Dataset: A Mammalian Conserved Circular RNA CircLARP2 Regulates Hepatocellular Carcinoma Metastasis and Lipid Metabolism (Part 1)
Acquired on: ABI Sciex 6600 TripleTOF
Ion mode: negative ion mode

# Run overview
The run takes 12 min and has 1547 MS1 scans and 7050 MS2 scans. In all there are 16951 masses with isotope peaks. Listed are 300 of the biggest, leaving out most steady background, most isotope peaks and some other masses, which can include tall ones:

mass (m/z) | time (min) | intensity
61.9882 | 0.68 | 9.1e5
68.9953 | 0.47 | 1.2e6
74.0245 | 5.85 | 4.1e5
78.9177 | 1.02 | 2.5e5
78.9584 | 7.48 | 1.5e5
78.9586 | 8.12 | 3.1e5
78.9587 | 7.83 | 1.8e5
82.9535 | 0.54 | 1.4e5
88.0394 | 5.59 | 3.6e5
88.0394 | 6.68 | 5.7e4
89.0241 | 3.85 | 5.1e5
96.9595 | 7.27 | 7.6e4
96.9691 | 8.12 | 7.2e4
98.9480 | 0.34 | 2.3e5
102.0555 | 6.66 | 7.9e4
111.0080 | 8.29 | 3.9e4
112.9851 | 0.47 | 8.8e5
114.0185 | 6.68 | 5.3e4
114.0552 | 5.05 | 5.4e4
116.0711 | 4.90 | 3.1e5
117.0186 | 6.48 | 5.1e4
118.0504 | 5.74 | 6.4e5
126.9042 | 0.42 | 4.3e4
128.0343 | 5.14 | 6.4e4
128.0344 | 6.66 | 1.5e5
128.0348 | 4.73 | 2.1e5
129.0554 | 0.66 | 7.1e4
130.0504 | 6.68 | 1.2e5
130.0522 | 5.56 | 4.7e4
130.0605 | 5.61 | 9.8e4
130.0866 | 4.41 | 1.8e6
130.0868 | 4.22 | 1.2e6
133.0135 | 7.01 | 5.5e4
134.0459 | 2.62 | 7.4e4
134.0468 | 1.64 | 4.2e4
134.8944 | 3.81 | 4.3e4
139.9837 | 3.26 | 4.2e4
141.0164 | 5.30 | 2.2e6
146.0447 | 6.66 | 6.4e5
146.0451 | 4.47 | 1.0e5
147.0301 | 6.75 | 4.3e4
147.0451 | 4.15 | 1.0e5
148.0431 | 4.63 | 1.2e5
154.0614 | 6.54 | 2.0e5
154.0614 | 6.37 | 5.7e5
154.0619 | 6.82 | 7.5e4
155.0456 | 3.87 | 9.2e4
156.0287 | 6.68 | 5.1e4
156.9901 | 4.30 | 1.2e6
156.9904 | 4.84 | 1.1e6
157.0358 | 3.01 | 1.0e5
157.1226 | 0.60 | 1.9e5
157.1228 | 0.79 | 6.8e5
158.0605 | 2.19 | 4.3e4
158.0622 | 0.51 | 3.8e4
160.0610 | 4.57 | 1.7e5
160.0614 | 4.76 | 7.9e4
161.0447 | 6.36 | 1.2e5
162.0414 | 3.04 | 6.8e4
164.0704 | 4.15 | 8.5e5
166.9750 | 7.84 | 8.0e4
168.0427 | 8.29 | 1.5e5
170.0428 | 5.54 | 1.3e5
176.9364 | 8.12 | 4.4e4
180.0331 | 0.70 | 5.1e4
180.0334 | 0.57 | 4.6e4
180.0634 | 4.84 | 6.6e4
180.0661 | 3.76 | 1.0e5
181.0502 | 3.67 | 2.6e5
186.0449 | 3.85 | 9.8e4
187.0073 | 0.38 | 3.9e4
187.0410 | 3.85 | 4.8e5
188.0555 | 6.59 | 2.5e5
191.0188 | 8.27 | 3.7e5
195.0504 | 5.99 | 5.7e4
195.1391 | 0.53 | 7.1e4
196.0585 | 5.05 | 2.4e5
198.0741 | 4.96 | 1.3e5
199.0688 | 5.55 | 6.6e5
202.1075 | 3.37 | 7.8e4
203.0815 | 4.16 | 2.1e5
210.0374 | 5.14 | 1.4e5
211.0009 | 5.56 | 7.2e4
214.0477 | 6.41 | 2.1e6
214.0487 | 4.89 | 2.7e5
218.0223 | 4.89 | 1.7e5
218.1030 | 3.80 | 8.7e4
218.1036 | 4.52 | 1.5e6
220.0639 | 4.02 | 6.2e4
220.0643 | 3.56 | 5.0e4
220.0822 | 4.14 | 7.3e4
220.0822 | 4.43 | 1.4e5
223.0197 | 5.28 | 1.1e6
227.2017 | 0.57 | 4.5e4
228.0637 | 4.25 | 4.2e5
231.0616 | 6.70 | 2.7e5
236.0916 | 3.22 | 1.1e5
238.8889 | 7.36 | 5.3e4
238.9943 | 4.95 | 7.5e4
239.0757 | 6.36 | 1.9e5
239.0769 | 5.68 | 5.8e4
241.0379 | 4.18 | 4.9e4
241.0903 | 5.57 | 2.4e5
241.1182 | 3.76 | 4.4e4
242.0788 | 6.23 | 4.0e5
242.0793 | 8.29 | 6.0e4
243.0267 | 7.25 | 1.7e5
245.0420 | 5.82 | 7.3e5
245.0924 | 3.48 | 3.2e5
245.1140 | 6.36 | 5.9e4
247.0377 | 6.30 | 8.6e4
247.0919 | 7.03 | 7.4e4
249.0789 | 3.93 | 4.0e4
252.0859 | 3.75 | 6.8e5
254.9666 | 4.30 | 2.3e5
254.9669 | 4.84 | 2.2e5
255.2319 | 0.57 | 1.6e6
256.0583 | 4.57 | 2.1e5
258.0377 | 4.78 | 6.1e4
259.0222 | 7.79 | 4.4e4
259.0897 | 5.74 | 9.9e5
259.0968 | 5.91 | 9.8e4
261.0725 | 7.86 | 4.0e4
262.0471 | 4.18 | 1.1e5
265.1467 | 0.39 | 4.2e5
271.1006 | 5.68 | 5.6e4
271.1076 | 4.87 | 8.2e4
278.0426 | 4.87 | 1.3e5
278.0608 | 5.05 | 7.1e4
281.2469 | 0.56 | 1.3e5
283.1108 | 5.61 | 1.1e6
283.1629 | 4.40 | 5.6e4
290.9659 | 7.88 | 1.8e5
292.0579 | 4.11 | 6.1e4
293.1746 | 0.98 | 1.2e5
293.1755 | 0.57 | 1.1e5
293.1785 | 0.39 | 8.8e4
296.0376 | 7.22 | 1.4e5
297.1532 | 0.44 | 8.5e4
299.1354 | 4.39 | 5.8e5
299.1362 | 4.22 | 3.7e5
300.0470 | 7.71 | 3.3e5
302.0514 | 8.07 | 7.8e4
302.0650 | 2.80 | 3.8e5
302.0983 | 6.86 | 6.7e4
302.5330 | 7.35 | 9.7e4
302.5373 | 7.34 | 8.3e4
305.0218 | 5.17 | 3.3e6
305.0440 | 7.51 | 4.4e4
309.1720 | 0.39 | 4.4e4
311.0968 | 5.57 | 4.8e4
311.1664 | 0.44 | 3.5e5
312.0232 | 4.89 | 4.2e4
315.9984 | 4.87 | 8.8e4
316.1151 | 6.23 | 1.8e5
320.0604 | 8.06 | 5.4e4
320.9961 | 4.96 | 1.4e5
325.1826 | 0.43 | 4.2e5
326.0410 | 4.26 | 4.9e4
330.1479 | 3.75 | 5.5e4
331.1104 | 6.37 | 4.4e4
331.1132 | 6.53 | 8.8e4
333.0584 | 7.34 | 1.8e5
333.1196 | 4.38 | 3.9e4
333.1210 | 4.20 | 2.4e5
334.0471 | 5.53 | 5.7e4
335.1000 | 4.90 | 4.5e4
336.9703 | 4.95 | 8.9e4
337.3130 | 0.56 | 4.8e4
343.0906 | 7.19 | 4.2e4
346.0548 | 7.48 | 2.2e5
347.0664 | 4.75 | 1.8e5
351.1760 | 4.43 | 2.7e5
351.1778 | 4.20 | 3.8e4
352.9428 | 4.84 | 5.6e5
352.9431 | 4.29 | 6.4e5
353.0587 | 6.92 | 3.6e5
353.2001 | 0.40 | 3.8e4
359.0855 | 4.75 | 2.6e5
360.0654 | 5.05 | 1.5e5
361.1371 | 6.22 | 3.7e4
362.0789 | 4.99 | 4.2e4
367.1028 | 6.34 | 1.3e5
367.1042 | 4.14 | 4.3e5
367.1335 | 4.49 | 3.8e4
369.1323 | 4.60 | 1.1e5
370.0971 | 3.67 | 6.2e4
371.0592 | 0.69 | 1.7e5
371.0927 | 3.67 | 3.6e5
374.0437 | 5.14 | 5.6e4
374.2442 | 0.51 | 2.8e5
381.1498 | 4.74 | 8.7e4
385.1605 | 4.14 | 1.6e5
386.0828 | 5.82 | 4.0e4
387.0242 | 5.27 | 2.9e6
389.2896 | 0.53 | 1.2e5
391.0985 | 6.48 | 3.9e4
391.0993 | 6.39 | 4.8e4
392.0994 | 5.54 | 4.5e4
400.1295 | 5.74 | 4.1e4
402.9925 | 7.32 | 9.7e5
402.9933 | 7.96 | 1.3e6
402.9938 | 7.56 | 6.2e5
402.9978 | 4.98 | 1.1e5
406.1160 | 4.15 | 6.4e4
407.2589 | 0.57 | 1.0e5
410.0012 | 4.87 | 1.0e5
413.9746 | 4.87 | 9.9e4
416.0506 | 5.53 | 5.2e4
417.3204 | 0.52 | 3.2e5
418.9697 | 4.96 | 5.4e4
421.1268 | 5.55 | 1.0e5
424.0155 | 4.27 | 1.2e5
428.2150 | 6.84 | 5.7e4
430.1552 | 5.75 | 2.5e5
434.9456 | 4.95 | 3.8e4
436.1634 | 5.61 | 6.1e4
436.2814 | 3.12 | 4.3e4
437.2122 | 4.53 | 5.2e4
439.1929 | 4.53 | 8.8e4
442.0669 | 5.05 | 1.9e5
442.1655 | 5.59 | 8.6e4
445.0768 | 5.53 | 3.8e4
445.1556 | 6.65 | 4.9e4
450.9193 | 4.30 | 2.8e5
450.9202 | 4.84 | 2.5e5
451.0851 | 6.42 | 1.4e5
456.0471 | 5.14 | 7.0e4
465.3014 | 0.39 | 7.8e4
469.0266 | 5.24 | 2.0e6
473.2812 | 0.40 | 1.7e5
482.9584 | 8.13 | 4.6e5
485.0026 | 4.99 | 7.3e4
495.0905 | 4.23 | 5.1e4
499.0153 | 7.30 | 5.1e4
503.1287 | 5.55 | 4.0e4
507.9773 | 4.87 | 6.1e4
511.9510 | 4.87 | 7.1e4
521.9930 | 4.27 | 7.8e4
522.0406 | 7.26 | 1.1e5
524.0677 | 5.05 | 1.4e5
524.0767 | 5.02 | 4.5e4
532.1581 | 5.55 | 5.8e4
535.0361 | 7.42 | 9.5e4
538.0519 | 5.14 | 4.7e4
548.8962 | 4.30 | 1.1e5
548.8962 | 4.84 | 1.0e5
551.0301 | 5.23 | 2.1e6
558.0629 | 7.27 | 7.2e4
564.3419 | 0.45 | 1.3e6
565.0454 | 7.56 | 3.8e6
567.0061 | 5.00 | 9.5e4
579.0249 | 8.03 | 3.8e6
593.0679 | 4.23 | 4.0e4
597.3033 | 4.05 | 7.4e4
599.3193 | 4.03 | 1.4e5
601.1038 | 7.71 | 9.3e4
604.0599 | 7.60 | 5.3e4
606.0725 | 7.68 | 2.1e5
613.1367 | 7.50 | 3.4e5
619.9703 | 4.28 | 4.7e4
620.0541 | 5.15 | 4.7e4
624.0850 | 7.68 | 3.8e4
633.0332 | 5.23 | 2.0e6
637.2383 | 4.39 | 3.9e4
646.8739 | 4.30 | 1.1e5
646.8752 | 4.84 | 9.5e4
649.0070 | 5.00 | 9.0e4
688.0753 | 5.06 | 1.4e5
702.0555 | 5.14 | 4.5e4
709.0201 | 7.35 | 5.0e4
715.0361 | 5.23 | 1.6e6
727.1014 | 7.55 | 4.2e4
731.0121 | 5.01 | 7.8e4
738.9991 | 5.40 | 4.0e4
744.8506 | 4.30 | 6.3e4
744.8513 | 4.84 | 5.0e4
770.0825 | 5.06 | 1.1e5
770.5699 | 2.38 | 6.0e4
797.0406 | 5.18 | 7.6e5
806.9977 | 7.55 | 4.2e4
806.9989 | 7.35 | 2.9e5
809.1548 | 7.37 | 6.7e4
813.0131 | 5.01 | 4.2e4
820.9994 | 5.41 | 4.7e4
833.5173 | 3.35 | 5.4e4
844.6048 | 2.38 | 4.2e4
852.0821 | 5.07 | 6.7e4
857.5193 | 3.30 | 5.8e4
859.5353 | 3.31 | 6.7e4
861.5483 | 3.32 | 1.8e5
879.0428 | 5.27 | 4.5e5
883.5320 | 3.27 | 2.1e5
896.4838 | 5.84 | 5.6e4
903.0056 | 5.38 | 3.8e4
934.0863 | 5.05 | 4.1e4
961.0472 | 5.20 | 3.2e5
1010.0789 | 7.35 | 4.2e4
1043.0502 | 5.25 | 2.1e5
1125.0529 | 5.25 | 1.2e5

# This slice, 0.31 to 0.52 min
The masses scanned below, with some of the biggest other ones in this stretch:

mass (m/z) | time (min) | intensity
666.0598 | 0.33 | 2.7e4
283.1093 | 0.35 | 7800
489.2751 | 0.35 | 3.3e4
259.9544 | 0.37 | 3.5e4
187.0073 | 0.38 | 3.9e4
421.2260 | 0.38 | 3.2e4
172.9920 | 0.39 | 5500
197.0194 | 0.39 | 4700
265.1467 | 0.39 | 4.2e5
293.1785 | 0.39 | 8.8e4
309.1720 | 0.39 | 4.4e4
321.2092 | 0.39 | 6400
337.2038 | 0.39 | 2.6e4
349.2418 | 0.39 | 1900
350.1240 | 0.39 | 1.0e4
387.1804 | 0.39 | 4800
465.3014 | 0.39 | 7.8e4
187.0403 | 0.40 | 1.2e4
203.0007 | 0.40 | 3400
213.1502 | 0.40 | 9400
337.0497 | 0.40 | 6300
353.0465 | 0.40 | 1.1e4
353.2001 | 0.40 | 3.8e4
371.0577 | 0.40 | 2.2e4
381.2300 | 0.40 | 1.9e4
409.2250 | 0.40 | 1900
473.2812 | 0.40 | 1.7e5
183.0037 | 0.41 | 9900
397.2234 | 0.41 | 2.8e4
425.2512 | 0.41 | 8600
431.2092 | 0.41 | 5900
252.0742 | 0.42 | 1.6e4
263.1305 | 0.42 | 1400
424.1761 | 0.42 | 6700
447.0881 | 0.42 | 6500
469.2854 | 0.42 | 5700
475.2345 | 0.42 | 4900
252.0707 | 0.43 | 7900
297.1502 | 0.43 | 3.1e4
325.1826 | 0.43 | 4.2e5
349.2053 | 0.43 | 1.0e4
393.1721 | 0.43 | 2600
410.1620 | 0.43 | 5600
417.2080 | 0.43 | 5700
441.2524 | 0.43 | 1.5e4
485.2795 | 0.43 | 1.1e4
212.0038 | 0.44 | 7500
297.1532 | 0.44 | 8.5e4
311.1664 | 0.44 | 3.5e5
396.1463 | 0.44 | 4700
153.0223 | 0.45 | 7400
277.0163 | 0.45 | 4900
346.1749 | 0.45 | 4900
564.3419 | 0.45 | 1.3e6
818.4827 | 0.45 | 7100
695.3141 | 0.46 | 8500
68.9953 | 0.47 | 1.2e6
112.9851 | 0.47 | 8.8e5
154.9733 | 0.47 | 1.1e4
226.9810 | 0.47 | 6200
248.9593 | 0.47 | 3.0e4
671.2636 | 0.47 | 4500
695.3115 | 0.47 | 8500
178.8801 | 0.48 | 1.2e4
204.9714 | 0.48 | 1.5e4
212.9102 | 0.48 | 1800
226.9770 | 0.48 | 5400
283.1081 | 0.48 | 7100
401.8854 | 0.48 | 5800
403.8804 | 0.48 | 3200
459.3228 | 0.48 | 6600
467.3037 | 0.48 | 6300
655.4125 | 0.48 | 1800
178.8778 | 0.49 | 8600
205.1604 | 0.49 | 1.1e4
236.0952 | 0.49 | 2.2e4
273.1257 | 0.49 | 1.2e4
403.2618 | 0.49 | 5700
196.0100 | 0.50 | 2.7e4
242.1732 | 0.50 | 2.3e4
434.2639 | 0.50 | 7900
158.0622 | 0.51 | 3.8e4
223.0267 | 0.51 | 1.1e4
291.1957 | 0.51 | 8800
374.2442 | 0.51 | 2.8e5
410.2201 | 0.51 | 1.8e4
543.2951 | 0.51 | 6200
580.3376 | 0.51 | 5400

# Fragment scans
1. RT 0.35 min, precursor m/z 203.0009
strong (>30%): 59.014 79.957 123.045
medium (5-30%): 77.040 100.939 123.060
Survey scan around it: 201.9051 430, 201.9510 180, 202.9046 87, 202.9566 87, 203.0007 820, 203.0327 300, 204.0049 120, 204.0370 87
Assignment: Likely formula C7H8O5S ([M-H]-, ion C7H7O5S-). This scan alone may not settle the call.
Candidates for C7H8O5S [M-H]-, with the chance of each: 2-Methoxyphenol sulfate, COc1ccccc1OS(=O)(=O)O 0.23 | 3-Methoxyphenol sulfate, COc1cccc(OS(=O)(=O)O)c1 0.07 | not listed 0.70
Assigned peaks: 59.014 C2H3O2- | 77.040 C6H5- | 123.045 C7H7O2- (SO3 lost)

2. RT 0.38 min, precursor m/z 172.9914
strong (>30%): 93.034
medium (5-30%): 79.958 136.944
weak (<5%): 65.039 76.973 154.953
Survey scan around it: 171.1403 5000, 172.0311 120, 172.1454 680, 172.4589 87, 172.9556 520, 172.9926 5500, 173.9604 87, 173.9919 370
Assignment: Likely formula C6H6O4S ([M-H]-, ion C6H5O4S-).
Candidates for C6H6O4S [M-H]-, with the chance of each: O-phenolsulfonic acid, O=S(=O)(O)c1ccccc1O 0.07 | Phenylsulfate, O=S(=O)(O)Oc1ccccc1 0.07 | m-Phenolsulfonic acid, O=S(=O)(O)c1cccc(O)c1 0.04 | not listed 0.82
Assigned peaks: 93.034 C6H5O- (SO3 lost)

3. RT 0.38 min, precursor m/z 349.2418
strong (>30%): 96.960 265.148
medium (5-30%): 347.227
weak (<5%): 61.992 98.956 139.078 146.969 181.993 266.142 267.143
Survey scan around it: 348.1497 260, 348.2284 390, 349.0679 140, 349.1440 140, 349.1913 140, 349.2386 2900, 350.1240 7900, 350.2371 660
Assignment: Formula candidates: C18H37O4S-, score 0.63. The first would be C18H38O4S as [M-H]-. If C18H37O4S-: fragments: 265.148 C12H25O4S-, 96.960 HO4S-.

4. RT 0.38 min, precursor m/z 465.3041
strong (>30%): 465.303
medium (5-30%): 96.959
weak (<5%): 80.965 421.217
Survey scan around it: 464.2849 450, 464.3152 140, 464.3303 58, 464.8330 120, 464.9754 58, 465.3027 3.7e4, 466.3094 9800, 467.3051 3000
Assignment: Ion formula C27H45O4S-; adduct and structure open.

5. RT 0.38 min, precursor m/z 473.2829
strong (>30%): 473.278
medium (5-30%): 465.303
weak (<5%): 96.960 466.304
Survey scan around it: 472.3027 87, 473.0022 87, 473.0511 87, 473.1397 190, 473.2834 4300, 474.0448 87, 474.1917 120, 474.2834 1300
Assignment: Best ion formula, uncertain: C28H42O4P-. This scan alone may not settle the call.

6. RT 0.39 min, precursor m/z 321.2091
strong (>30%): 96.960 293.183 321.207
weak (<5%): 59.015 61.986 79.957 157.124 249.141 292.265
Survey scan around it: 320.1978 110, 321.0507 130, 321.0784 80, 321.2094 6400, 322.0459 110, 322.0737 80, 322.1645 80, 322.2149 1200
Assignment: Best ion formula, uncertain: C16H33O4S-. This ion alone may not settle the call.

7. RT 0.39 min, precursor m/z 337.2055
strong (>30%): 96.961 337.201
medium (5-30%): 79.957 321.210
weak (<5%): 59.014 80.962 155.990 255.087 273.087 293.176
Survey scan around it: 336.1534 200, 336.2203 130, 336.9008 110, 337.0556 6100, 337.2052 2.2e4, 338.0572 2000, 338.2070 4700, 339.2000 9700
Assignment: Formula candidates: C16H33O5S-, score 0.09.

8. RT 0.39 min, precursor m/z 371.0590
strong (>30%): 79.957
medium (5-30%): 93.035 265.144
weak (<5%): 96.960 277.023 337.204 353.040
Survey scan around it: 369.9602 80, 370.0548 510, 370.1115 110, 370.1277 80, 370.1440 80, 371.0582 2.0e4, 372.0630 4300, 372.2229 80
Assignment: Likely formula C19H16O6S ([M-H]-, ion C19H15O6S-).
Candidates for C19H16O6S [M-H]-, with the chance of each: 2-[hydroxy-bis(4-hydroxyphenyl)methyl]benzenesulfonic acid, O=S(=O)(O)c1ccccc1C(O)(c1ccc(O)cc1)c1ccc(O)cc1 0.29 | O=S(=O)(O)C(Oc1ccccc1)(Oc1ccccc1)Oc1ccccc1 (in silico) 0.07 | not listed 0.64
Assigned peaks: 93.035 C6H5O-

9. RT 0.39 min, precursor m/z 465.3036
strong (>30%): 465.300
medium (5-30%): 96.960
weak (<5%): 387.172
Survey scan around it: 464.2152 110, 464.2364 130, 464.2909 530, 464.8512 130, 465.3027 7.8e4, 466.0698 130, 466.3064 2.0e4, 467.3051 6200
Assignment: Likely formula C27H46O4S ([M-H]-, ion C27H45O4S-). This scan alone may not settle the call.
Candidates for C27H46O4S [M-H]-, with the chance of each: cholesterol sulfate, CC(C)CCCC(C)C1CCC2C3CC=C4CC(OS(=O)(=O)O)CCC4(C)C3CCC12C 0.37 | CC(C)CCCC(C)C1CCC2C3CC=C4C(OS(=O)(=O)O)CCCC4(C)C3CCC12C 0.10 | CC(CCC(C)(C)C)C1CCC2C3CC=C4CC(OS(=O)(=O)O)CCC4(C)C3CCC12C 0.09 | CC(C)CCCC(C)C1CCC2C3CC=C4CCCC(OS(=O)(=O)O)C4(C)C3CCC12C 0.09 | CC(C)CCCC(C)C1CC2C3CC=C4CC(OS(=O)(=O)O)CCC4(C)C3CCC2(C)C1 0.07 | not listed 0.28
Assigned peaks: 96.960 HO4S- | 465.300 C27H45O4S- precursor

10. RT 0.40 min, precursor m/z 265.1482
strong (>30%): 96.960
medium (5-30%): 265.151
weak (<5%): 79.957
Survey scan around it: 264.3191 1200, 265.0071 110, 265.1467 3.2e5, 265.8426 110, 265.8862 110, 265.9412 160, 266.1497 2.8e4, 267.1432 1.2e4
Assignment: [M-H]- of C12H26O4S: Dodecyl sulfate, CCCCCCCCCCCCOS(=O)(=O)O, or an isomer much like it. Likely class: Organic sulfuric acids and derivatives.
Assigned peaks: 96.960 HO4S- | 265.151 C12H25O4S- precursor

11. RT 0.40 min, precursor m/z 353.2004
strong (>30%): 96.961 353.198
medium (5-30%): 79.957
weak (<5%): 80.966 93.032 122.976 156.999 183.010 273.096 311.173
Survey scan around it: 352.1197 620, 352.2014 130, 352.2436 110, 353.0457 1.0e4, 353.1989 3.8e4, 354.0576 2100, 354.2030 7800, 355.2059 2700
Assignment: Likely formula C14H30O4S ([M+CH3COO]-, ion C16H33O6S-). Likely class: Organic sulfuric acids and derivatives. This ion alone may not settle the call.
Assigned peaks: 80.966 HO3S- | 96.961 HO4S- | 122.976 C2H3O4S- | 353.198 C16H33O6S- precursor

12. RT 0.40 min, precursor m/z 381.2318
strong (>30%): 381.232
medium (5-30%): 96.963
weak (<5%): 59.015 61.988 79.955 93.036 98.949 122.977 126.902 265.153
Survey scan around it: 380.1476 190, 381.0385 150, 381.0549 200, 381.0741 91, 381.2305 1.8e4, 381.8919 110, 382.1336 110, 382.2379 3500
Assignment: Best ion formula, uncertain: C18H37O6S-. This scan alone may not settle the call.

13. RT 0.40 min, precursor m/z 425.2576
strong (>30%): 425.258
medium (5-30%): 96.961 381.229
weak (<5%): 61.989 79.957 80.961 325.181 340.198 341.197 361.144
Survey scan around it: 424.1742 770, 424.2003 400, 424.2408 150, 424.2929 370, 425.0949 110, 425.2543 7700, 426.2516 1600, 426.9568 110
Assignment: Likely formula C20H42O7S ([M-H]-, ion C20H41O7S-). Likely class: Organic sulfuric acids and derivatives. This scan alone may not settle the call.
Candidates for C20H42O7S [M-H]-, with the chance of each: 2-[2-(2-tetradecoxyethoxy)ethoxy]ethyl hydrogen sulfate, CCCCCCCCCCCCCCOCCOCCOCCOS(=O)(=O)O 0.28 | not listed 0.72
Assigned peaks: 96.961 HO4S- | 381.229 C18H37O6S- (C2H4O lost) | 425.258 C20H41O7S- precursor

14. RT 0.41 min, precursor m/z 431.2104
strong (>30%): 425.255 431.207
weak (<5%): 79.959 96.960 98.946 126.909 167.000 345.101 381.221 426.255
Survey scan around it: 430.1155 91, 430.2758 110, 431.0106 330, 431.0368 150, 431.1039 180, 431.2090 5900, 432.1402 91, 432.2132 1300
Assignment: Best ion formula, uncertain: C19H36NaO7S-. This ion alone may not settle the call.

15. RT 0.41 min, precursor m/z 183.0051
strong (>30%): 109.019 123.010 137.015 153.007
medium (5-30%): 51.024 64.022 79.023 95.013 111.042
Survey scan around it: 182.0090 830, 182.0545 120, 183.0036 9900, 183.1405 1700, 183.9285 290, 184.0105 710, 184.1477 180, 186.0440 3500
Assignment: Ion formula C6H3N2O5-; adduct and structure open. Some main peaks are unassigned, so the spectrum may be mixed.

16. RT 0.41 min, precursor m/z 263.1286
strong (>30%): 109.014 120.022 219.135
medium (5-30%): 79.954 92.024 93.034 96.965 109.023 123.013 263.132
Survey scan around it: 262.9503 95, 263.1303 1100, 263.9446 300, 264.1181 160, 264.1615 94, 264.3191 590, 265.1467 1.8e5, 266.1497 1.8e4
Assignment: Best ion formula, uncertain: C15H19O4-.

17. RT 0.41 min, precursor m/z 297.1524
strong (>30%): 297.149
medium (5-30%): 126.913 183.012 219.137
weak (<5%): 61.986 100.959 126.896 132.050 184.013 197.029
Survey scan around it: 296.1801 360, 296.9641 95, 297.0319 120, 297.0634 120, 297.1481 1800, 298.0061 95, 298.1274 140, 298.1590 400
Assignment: Formula candidates: C16H25O3S-, score 0.34.

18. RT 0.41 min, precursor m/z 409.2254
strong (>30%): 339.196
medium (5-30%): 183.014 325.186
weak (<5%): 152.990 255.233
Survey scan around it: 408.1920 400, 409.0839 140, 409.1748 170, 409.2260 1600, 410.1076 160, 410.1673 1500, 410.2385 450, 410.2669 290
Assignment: Ion formula C19H37O7S-; adduct and structure open. This scan alone may not settle the call. Some main peaks are unassigned, so the spectrum may be mixed.

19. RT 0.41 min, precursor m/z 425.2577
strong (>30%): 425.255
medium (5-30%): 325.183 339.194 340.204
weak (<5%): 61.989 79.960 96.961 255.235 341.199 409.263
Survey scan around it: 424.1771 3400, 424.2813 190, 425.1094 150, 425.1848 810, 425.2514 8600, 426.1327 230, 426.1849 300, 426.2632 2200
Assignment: Ion formula C20H41O7S-; adduct and structure open. This scan alone may not settle the call.

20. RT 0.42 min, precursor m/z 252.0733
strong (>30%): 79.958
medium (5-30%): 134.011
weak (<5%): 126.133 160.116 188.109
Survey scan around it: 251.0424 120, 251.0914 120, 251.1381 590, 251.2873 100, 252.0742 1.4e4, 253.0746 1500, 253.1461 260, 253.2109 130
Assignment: Likely formula C9H19NO3S2 ([M-H]-, ion C9H18NO3S2-). This scan alone may not settle the call.
Assigned peaks: 134.011 C4H8NS2-

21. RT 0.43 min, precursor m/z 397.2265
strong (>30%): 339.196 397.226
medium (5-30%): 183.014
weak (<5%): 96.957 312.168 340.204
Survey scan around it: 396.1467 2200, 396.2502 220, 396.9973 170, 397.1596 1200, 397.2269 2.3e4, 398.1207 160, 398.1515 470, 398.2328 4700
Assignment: Ion formula C18H37O7S-; adduct and structure open. This ion alone may not settle the call. Some main peaks are unassigned, so the spectrum may be mixed.

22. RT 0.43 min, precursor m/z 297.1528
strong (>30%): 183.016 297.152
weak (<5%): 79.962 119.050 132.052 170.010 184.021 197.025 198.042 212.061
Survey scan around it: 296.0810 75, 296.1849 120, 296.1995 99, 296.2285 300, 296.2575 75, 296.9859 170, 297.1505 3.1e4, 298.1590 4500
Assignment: Ion formula C16H25O3S-; adduct and structure open. This scan alone may not settle the call.

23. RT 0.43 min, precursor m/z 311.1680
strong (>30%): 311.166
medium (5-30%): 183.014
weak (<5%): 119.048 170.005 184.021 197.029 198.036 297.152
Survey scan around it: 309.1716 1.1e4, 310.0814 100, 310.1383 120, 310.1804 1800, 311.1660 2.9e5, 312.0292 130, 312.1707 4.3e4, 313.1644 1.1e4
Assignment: Ion formula C17H27O3S-; adduct and structure open. May be an in-source fragment.

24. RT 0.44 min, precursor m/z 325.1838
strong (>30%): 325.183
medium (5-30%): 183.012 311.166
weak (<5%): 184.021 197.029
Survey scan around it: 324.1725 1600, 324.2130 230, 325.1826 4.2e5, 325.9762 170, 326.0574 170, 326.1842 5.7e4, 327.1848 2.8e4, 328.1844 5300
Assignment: Likely formula C18H30O3S ([M-H]-, ion C18H29O3S-). Likely class: Benzene and substituted derivatives.
Candidates for C18H30O3S [M-H]-, with the chance of each: 4-dodecan-2-ylbenzenesulfonic acid, CCCCCCCCCCC(C)c1ccc(S(=O)(=O)O)cc1 0.13 | Dodecylbenzenesulfonic acid, CCCCCCCCCCCCc1ccc(S(=O)(=O)O)cc1 0.10 | 4-dodecan-3-ylbenzenesulfonic acid, CCCCCCCCCC(CC)c1ccc(S(=O)(=O)O)cc1 0.07 | not listed 0.70
Assigned peaks: 183.012 C8H7O3S- | 197.029 C9H9O3S- | 311.166 C17H27O3S- (CH2 lost) | 325.183 C18H29O3S- precursor

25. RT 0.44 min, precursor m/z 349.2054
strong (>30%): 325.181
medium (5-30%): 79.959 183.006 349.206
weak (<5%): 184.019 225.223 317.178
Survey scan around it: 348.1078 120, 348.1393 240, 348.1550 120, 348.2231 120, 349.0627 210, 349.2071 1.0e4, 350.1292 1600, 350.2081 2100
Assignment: Best ion formula, uncertain: C17H33O5S-. This ion alone may not settle the call. Some main peaks are unassigned, so the spectrum may be mixed.

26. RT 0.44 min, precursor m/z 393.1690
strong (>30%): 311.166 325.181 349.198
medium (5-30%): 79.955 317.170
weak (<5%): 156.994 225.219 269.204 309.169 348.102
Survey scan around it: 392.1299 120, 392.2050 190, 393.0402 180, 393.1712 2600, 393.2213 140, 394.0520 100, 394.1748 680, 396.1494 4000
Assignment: Appears at about the same time as scan 24, and together they fit one molecule, C18H30O3S, as [M-H]- there and [M-H+HCOONa]- here. Without that clue: Formula candidates: C16H29N2O7S-, score 0.26.

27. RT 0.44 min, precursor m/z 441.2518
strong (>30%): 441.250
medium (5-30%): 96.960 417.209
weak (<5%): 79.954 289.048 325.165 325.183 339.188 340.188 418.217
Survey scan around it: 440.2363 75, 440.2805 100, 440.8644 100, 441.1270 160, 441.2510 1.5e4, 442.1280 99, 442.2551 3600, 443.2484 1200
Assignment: Best ion formula, uncertain: C20H41O8S-. This ion alone may not settle the call.

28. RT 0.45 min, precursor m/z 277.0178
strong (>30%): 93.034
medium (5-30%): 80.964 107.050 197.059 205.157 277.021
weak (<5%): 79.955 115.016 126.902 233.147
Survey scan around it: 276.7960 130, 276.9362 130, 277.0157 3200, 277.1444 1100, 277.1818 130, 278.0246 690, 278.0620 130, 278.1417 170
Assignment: Formula candidates: C13H9O5S-, score 0.35.

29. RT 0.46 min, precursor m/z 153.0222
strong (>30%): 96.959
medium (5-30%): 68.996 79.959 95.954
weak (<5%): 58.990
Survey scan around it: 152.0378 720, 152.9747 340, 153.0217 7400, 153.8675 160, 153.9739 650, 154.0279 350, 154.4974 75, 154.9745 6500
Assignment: Likely formula C4H10O4S ([M-H]-, ion C4H9O4S-). Some main peaks are unassigned, so the spectrum may be mixed.

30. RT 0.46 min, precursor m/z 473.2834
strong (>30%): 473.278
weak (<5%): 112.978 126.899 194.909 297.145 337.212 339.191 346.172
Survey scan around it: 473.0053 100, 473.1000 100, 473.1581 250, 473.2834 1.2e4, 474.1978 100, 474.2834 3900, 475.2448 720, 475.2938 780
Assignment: Best ion formula, uncertain: C28H42O4P-. This scan alone may not settle the call.

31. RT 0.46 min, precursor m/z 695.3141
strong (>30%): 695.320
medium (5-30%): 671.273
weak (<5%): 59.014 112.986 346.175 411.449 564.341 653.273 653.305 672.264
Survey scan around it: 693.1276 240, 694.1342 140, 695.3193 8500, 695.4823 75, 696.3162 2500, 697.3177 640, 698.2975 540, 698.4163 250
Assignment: Mass differences fit C2H2O to 653.305. Fragments with one fitting formula: 59.014 C2H3O2-.

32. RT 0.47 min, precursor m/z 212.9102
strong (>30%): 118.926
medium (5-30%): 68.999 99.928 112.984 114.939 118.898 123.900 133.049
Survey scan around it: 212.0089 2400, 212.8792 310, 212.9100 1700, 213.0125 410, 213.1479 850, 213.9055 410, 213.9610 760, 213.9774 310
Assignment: Likely inorganic or metal-containing ion.

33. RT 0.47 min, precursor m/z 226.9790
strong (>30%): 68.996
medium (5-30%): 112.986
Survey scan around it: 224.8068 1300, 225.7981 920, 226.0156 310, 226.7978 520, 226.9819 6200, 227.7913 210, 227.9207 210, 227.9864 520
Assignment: Ion formula C4HF6O4-; adduct and structure open.
Assigned peaks: 68.996 CF3- | 112.986 C2F3O2-

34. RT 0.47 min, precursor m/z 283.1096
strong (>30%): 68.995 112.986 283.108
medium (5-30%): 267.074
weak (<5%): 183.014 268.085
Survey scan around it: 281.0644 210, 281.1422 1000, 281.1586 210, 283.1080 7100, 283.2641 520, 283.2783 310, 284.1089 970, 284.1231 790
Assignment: Best ion formula, uncertain: C16H15N2O3-. This scan alone may not settle the call. Some main peaks are unassigned, so the spectrum may be mixed.

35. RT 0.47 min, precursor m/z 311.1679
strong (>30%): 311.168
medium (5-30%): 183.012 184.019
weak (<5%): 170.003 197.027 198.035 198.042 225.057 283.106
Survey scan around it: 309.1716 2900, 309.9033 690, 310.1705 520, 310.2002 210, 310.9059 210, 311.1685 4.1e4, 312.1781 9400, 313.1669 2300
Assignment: Appears at about the same time as scan 24, which has this ion among its fragments, so it may be a piece broken off in the ion source. Without that clue: Ion formula C17H27O3S-; adduct and structure open. May be an in-source fragment.
Assigned peaks: 183.012 C8H7O3S- | 197.027 C9H9O3S- | 225.057 C11H13O3S- (C6H14 lost) | 311.168 C17H27O3S- precursor

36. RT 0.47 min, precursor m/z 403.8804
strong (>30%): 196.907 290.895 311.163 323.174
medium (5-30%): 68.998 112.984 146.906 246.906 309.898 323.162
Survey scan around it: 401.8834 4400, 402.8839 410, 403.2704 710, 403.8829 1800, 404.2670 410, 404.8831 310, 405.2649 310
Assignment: Likely inorganic or metal-containing ion.

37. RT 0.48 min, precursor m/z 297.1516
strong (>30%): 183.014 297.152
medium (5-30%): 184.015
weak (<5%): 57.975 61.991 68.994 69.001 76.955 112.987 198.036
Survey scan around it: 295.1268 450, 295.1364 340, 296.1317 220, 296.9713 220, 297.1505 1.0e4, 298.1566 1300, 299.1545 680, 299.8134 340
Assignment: Appears at about the same time as scan 23, which has this ion among its fragments, so it may be a piece broken off in the ion source. From this scan alone: Ion formula C16H25O3S-; adduct and structure open. This scan alone may not settle the call.

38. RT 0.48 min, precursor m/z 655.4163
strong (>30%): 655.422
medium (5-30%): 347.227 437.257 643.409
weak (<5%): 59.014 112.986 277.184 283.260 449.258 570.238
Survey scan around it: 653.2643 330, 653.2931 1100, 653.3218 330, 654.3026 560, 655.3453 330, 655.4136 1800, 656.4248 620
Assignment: Best ion formula, uncertain: C39H59O8-. This scan alone may not settle the call.

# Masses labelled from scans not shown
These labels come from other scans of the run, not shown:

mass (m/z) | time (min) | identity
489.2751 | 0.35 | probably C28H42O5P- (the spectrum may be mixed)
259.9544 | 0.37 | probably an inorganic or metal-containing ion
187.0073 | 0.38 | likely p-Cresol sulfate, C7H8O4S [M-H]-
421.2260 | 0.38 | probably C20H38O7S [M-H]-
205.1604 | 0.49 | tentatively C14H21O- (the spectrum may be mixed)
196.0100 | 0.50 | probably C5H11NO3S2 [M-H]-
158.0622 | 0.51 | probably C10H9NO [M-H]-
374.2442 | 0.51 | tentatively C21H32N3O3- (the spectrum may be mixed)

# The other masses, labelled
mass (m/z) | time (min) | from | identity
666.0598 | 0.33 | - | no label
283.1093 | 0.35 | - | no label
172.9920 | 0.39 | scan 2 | probably C6H6O4S [M-H]-
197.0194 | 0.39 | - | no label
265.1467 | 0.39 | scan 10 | Dodecyl sulfate or an isomer, C12H26O4S [M-H]-, usually a lab contaminant
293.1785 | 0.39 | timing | probably [M-H]- of the molecule that gives 353.2001 (C14H30O4S)
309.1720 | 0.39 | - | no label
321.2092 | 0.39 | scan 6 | tentatively C16H33O4S-
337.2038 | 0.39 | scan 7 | no label
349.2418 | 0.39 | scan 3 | no label
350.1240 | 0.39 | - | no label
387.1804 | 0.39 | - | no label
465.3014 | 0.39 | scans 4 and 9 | probably C27H46O4S [M-H]-
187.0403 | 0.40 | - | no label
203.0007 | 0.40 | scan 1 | probably C7H8O5S [M-H]-
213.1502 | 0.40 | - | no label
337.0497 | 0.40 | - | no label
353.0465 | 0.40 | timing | probably [M-H-H2O]- of the molecule that gives 371.0577 (C19H16O6S)
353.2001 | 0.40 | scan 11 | probably C14H30O4S [M+CH3COO]-
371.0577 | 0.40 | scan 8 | probably C19H16O6S [M-H]-
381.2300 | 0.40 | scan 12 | tentatively C18H37O6S-
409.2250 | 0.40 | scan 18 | probably C19H37O7S- (the spectrum may be mixed)
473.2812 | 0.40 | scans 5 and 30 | tentatively C28H42O4P-
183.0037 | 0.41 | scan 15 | probably C6H3N2O5- (the spectrum may be mixed)
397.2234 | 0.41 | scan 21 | probably C18H37O7S- (the spectrum may be mixed)
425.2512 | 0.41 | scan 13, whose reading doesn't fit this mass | no label
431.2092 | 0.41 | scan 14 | tentatively C19H36NaO7S-
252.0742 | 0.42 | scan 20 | probably C9H19NO3S2 [M-H]-
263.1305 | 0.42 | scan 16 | tentatively C15H19O4-
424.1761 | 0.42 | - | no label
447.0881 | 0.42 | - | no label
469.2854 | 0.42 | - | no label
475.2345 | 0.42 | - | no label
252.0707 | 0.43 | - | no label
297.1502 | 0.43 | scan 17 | no label
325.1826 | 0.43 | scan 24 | probably C18H30O3S [M-H]-
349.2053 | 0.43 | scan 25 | tentatively C17H33O5S- (the spectrum may be mixed)
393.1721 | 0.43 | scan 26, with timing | probably [M-H+HCOONa]- of the molecule that gives 325.1826 (C18H30O3S)
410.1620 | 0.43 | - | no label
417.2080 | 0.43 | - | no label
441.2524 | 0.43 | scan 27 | tentatively C20H41O8S-
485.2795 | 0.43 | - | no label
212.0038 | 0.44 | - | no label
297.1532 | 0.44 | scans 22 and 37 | probably C16H25O3S-
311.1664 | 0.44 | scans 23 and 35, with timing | C17H27O3S-, probably an in-source fragment of the molecule that gives 325.1826 (C18H30O3S)
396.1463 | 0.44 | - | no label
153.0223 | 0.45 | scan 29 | probably C4H10O4S [M-H]- (the spectrum may be mixed)
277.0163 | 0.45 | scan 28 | no label
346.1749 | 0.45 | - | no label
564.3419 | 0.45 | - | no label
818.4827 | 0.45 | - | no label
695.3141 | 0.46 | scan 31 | no label
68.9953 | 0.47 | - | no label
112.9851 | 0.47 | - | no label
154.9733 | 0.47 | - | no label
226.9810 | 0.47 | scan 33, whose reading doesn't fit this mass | no label
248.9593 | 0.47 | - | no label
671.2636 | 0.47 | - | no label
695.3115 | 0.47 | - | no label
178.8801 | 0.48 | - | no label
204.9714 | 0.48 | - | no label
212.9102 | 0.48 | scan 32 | probably an inorganic or metal-containing ion
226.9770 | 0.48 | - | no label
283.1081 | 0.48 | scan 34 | tentatively C16H15N2O3- (the spectrum may be mixed)
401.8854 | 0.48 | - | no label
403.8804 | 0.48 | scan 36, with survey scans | probably an isotope peak of 401.8854
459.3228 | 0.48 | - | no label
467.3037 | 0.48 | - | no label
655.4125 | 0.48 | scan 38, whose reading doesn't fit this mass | no label
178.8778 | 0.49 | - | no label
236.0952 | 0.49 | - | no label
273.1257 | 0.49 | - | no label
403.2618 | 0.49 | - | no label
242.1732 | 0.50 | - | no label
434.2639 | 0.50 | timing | probably [M+CH3COO]- of the molecule that gives 374.2442 (tentatively C21H33N3O3)
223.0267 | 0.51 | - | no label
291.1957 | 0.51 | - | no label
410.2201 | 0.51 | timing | probably [M+Cl]- of the molecule that gives 374.2442 (tentatively C21H33N3O3)
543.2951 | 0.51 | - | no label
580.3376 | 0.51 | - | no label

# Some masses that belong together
- At 0.40 min, 2 masses probably come from one molecule, C14H30O4S: 353.2001 [M+CH3COO]- and 293.1785 [M-H]-.
- At 0.40 min, 2 masses probably come from one molecule, C19H16O6S: 371.0577 [M-H]- and 353.0465 [M-H-H2O]-.
- At 0.43 min, 3 masses probably come from one molecule, C18H30O3S: 325.1826 [M-H]-, 393.1721 [M-H+HCOONa]- and 311.1664 fragment.
- At 0.51 min, 3 masses probably come from one molecule, C21H33N3O3: 374.2442 [M-H]-, 434.2639 [M+CH3COO]- and 410.2201 [M+Cl]-.